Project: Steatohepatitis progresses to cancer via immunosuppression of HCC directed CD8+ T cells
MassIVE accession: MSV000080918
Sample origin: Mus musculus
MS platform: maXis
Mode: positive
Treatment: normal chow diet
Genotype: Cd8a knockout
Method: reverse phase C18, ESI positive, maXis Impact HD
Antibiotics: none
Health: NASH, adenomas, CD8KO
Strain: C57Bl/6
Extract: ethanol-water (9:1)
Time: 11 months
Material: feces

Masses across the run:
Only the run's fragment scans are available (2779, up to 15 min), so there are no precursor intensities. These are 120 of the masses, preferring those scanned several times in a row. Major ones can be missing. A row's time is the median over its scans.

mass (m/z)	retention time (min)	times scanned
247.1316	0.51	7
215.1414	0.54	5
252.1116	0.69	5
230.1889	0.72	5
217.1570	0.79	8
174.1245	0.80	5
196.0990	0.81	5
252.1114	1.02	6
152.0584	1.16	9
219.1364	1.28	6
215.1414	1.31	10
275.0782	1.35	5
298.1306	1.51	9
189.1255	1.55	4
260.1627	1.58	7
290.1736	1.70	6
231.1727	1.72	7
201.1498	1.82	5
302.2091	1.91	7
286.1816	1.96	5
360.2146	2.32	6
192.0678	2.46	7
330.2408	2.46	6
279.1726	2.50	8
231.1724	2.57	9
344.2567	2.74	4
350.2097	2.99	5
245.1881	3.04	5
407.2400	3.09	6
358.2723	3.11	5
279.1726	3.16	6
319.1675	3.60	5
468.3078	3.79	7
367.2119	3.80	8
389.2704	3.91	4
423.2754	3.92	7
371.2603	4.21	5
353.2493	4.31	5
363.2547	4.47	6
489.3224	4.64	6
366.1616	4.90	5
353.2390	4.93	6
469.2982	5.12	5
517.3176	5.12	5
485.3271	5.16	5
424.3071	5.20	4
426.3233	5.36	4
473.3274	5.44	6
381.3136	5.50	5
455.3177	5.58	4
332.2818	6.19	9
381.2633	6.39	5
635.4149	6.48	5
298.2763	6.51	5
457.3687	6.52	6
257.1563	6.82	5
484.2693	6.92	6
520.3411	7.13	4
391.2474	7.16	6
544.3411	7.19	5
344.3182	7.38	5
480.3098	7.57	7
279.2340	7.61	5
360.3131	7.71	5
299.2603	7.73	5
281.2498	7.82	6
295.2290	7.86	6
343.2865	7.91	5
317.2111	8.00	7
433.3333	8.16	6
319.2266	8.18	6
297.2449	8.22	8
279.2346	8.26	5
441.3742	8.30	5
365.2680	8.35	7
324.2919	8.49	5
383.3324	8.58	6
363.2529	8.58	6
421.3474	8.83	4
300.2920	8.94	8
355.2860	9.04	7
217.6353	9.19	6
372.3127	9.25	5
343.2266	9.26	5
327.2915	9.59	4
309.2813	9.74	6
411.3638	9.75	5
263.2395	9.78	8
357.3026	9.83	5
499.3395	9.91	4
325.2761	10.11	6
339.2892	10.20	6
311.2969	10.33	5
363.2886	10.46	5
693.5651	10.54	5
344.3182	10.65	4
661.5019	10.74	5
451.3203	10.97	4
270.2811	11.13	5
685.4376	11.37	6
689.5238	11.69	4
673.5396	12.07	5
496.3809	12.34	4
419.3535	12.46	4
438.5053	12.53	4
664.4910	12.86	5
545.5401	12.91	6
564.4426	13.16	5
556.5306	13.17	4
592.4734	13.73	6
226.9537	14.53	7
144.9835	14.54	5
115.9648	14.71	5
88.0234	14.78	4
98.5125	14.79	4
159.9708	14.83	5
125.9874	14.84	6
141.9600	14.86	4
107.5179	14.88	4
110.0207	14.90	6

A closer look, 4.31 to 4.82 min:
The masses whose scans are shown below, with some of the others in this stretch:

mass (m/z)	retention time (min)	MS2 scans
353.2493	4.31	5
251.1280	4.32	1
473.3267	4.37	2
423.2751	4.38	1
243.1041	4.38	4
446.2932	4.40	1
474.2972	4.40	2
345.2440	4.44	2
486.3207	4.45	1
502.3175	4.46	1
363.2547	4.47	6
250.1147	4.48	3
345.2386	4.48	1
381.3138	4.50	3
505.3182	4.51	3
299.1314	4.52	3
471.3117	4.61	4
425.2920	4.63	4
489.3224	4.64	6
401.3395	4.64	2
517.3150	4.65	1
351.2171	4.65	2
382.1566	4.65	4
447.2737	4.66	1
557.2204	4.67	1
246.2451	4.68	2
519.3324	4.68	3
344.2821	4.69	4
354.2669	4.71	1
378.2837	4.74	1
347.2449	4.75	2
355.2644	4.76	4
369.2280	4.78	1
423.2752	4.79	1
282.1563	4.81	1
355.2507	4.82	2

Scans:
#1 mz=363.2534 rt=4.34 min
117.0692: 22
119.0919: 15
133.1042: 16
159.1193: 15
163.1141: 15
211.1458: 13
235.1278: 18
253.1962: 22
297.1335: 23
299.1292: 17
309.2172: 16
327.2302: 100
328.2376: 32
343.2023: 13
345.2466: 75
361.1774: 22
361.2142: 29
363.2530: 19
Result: Ion C22H35O4+, likely [M+H]+ of C22H34O4; structure open.

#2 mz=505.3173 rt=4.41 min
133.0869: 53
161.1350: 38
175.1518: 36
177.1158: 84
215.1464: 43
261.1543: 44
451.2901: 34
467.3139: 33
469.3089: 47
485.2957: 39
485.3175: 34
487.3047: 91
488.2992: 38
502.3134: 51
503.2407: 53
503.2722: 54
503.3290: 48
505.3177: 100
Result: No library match. No formula scored well. Precursor loses H2O to 487.3047.

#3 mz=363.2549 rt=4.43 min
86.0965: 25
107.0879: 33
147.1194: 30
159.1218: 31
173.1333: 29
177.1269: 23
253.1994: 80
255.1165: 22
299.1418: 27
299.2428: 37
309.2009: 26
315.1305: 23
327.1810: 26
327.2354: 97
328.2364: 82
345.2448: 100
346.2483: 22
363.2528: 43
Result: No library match. No formula scored well. Precursor loses H2O to 345.2448, 2 H2O to 327.2354. Fragments with one fitting formula: 173.1333 C13H17+, 86.0965 C5H12N+. Commonly read as 86.0965 (leucine or isoleucine immonium), though other structures fit.

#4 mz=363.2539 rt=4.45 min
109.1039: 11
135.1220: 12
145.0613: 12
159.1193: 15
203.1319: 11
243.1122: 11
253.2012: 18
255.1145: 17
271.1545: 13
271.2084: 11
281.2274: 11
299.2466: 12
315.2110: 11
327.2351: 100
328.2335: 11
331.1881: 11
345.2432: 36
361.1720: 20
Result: Composition C22H35O4+; not identified further.

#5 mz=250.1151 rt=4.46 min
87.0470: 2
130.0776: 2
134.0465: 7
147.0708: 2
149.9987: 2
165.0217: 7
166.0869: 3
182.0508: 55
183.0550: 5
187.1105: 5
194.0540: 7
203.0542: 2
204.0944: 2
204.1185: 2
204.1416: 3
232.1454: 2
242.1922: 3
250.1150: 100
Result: Best ion formula, uncertain: C11H16N5S+. This scan alone may not settle the call.
Assigned peaks: 134.0465 C5H4N5+; 182.0508 C6H8N5S+ loss of C5H8; 250.1150 C11H16N5S+ (precursor)
Chance of each structure for C11H15N5S [M+H]+: N-(3-methylbut-2-enyl)-2-methylsulfanyl-7H-purin-6-amine, CSc1nc(NCC=C(C)C)c2[nH]cnc2n1, p=0.37; other, p=0.63

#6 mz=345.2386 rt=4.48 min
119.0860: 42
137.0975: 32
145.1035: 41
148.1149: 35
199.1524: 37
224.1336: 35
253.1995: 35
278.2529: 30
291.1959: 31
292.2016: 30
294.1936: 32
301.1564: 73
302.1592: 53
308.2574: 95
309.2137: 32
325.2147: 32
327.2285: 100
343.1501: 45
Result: Best ion formula, uncertain: C20H34NaO3+. This scan alone may not settle the call. Much of the strong signal is not assigned to this ion.

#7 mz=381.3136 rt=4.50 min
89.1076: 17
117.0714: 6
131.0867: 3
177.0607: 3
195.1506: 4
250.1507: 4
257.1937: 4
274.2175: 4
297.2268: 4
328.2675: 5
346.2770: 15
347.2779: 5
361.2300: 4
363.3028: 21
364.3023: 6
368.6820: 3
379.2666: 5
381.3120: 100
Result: Best ion formula, uncertain: C22H41N2O3+. This scan alone may not settle the call.
Assigned peaks: 89.1076 C4H13N2+; 117.0714 C9H9+; 131.0867 C10H11+; 195.1506 C11H19N2O+; 328.2675 C22H34NO+ loss of 2 H2O + NH3; 346.2770 C22H36NO2+ loss of H2O + NH3; 363.3028 C22H39N2O2+ loss of H2O; 381.3120 C22H41N2O3+ (precursor)

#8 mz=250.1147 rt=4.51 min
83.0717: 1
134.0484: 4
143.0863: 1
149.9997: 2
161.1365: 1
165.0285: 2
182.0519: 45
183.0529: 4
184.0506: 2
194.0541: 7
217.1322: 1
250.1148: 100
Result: Tentatively N-(3-methylbut-2-enyl)-2-methylsulfanyl-7H-purin-6-amine, CSc1nc(NCC=C(C)C)c2[nH]cnc2n1 (C11H15N5S, [M+H]+). This scan alone may not settle the call.
Assigned peaks: 182.0519 C6H8N5S+ loss of C5H8; 250.1148 C11H16N5S+ (precursor)
Chance of each structure for C11H15N5S [M+H]+: N-(3-methylbut-2-enyl)-2-methylsulfanyl-7H-purin-6-amine, CSc1nc(NCC=C(C)C)c2[nH]cnc2n1, p=0.51; other, p=0.49

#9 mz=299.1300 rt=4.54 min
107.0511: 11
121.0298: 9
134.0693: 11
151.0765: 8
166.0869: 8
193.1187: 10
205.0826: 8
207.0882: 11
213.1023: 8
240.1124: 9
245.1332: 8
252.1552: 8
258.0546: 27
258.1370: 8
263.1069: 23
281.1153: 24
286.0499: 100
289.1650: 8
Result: Best ion formula, uncertain: C18H19O4+. This scan alone may not settle the call. Much of the strong signal is not assigned to this ion.

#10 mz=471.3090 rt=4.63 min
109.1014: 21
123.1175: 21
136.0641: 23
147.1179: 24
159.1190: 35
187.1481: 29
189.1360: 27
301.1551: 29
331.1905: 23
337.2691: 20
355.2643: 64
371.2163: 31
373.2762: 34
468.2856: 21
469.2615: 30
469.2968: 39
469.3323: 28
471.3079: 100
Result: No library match. No formula scored well. Fragments with one fitting formula: 147.1179 C11H15+, 123.1175 C9H15+, 109.1014 C8H13+.

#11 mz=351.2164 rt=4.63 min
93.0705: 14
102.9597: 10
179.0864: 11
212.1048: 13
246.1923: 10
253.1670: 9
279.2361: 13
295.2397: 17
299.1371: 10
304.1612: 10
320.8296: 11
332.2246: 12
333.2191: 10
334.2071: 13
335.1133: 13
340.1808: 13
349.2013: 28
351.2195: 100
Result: Best ion formula, uncertain: C20H31O5+.

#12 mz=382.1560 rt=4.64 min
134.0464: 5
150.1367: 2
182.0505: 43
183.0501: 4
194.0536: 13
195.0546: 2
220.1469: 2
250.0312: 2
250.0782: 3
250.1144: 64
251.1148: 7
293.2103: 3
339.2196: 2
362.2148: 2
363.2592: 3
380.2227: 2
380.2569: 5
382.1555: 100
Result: [M+H]+ of C16H23N5O4S, probably CSc1nc(NCC=C(C)C)c2ncn(C3OC(CO)C(O)C3O)c2n1. Likely class: Purine nucleosides.
Assigned peaks: 250.0782 C10H12N5OS+; 250.1144 C11H16N5S+ (piece *n1cnc2c(NCC=C(C)C)nc(SC)nc21); 382.1555 C16H24N5O4S+ (precursor)
Chance of each structure for C16H23N5O4S [M+H]+: CSc1nc(NCC=C(C)C)c2ncn(C3OC(CO)C(O)C3O)c2n1, p=0.74; other, p=0.26

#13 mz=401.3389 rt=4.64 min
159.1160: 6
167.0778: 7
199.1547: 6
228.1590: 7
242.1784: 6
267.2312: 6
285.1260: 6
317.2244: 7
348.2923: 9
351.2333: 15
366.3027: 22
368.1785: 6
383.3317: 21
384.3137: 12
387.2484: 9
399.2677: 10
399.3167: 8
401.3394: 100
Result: Best ion formula, uncertain: C22H45N2O4+.

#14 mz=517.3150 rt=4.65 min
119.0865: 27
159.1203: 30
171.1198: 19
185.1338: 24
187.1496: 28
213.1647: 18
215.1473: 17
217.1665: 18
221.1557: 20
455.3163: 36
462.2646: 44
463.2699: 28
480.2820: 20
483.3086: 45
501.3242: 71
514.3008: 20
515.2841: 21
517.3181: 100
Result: Best ion formula, uncertain: C30H45O7+. This scan alone may not settle the call.

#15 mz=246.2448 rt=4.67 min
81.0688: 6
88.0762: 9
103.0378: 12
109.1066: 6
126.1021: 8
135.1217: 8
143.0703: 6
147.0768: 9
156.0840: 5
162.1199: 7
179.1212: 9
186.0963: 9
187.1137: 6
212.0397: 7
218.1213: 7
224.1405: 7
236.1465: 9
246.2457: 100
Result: Best ion formula, uncertain: C14H32NO2+. This scan alone may not settle the call.

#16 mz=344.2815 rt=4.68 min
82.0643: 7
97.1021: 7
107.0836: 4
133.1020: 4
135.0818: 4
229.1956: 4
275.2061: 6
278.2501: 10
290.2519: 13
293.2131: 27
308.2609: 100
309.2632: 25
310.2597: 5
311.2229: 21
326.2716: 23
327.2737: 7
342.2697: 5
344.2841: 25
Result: Composition C19H38NO4+; not identified further. This scan alone may not settle the call.
Assigned peaks: 82.0643 C5H8N+; 97.1021 C7H13+; 133.1020 C10H13+; 278.2501 C18H32NO+; 308.2609 C19H34NO2+ loss of 2 H2O; 326.2716 C19H36NO3+ loss of H2O; 344.2841 C19H38NO4+ (precursor)

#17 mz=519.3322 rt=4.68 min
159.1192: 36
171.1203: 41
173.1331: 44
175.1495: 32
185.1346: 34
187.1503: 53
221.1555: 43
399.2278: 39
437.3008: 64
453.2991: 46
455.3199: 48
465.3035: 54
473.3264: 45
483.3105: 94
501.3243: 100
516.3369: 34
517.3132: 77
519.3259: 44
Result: Ion C30H47O7+, likely [M+H]+ of C30H46O7; structure open.
Assigned peaks: 173.1331 C13H17+; 175.1495 C13H19+; 185.1346 C14H17+; 187.1503 C14H19+; 221.1555 C14H21O2+; 453.2991 C29H41O4+; 455.3199 C29H43O4+ loss of CH2O2 + H2O; 465.3035 C30H41O4+ loss of 3 H2O; 473.3264 C29H45O5+ loss of CH2O2; 483.3105 C30H43O5+ loss of 2 H2O; 501.3243 C30H45O6+ loss of H2O

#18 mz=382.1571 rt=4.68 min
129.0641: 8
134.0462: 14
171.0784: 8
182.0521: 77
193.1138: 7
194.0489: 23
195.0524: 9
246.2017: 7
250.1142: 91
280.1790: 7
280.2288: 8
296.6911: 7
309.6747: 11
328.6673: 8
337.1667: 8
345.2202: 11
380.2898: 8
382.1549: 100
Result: Ion C16H24N5O4S+, likely [M+H]+ of C16H23N5O4S; structure open. Likely class: Purine nucleosides.
Assigned peaks: 171.0784 C7H11N2O3+; 193.1138 C6H17N4OS+; 250.1142 C11H16N5S+; 280.1790 C13H22N5O2+; 382.1549 C16H24N5O4S+ (precursor)
Chance of each structure for C16H23N5O4S [M+H]+: CSc1nc(NCC=C(C)C)c2ncn(C3OC(CO)C(O)C3O)c2n1, p=0.38; C=C(C)CCNc1nc(SC)nc2c1ncn2C1OC(CO)C(O)C1O, p=0.07; CSc1nc2c(NCC=C(C)C)ncnc2n1C1OC(CO)C(O)C1O, p=0.06; other, p=0.49

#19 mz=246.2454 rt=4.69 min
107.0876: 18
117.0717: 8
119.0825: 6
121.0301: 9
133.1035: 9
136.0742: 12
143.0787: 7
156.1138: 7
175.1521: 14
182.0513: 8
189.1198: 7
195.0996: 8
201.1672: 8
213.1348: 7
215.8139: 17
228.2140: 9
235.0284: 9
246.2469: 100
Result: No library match. No formula scored well.

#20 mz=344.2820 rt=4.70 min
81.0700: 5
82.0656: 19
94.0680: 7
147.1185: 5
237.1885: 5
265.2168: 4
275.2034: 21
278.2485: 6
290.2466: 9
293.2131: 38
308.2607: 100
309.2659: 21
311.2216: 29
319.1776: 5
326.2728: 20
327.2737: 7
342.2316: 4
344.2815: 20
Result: Best ion formula, uncertain: C19H38NO4+.
Assigned peaks: 81.0700 C6H9+; 82.0656 C5H8N+; 147.1185 C11H15+; 265.2168 C17H29O2+; 278.2485 C18H32NO+; 308.2607 C19H34NO2+ loss of 2 H2O; 326.2728 C19H36NO3+ loss of H2O; 344.2815 C19H38NO4+ (precursor)

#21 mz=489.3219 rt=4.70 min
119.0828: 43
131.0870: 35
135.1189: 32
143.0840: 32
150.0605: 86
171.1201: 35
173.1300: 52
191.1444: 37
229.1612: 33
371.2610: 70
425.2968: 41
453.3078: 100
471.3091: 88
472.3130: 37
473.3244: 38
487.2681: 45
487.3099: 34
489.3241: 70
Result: Best ion formula, uncertain: C29H45O6+.

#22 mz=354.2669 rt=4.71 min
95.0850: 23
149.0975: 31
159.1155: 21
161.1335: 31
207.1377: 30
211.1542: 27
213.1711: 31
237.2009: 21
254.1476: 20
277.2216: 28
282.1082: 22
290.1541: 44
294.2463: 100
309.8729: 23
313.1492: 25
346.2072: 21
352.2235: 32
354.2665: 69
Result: Best ion formula, uncertain: C20H36NO4+.

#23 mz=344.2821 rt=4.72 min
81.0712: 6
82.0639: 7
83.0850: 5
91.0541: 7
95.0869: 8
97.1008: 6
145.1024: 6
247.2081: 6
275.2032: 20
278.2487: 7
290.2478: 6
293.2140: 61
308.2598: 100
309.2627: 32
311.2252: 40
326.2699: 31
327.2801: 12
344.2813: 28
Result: Best ion formula, uncertain: C19H38NO4+. This scan alone may not settle the call.

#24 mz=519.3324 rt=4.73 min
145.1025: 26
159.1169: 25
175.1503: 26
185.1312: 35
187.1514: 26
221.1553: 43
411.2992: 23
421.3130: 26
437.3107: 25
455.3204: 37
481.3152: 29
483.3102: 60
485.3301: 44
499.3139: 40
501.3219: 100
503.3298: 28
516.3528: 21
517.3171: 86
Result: Composition C30H47O7+; not identified further.

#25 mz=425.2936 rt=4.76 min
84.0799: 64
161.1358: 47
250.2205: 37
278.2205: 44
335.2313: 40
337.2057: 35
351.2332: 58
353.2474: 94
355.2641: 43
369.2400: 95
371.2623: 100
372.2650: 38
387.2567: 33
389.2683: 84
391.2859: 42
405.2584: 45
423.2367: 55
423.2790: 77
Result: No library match. No formula scored well. Precursor loses 3 H2O to 371.2623. Fragments with one fitting formula: 84.0799 C5H10N+. Commonly read as 84.0799 (lysine or pipecolate immonium), though other structures fit.

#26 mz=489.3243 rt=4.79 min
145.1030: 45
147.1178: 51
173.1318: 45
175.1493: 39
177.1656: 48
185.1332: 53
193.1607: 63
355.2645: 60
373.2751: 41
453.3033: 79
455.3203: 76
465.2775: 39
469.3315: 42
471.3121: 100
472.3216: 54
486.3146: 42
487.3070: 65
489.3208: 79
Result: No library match. No formula scored well. Precursor loses H2O to 471.3121, 2 H2O to 453.3033. Fragments with one fitting formula: 147.1178 C11H15+, 145.1030 C11H13+.

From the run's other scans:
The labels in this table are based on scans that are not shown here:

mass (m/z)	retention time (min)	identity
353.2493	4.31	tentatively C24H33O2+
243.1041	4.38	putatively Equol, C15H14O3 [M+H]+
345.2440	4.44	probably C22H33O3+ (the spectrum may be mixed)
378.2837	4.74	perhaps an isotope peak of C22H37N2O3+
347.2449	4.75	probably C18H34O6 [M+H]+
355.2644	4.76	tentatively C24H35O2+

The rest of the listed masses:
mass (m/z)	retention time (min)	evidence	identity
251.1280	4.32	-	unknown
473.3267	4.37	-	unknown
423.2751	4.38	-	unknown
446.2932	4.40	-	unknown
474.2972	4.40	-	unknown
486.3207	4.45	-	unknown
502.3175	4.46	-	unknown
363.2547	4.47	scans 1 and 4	probably C22H34O4 [M+H]+
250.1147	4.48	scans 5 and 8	tentatively N-(3-methylbut-2-enyl)-2-methylsulfanyl-7H-purin-6-amine, C11H15N5S [M+H]+
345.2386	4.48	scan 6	tentatively C20H34NaO3+ (the spectrum may be mixed)
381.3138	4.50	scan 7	tentatively C22H41N2O3+
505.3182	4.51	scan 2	unknown
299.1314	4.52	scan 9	tentatively C18H19O4+ (the spectrum may be mixed)
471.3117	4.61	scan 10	unknown
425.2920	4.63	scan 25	unknown
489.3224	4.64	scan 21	tentatively C29H45O6+
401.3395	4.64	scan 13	tentatively C22H45N2O4+
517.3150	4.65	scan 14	tentatively C30H45O7+
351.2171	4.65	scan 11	tentatively C20H31O5+
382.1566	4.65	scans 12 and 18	likely CSc1nc(NCC=C(C)C)c2ncn(C3OC(CO)C(O)C3O)c2n1, C16H23N5O4S [M+H]+
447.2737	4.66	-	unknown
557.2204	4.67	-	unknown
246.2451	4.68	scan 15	tentatively C14H32NO2+
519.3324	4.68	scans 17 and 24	probably C30H46O7 [M+H]+
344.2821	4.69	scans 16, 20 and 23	probably C19H38NO4+
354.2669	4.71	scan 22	tentatively C20H36NO4+
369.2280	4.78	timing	probably [M+Na]+ of the molecule that gives 347.2449 (C18H34O6)
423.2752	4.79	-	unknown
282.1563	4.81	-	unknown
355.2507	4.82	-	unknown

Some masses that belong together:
- At 4.75 min, 2 masses probably come from one molecule, C18H34O6: 347.2449 [M+H]+ and 369.2280 [M+Na]+.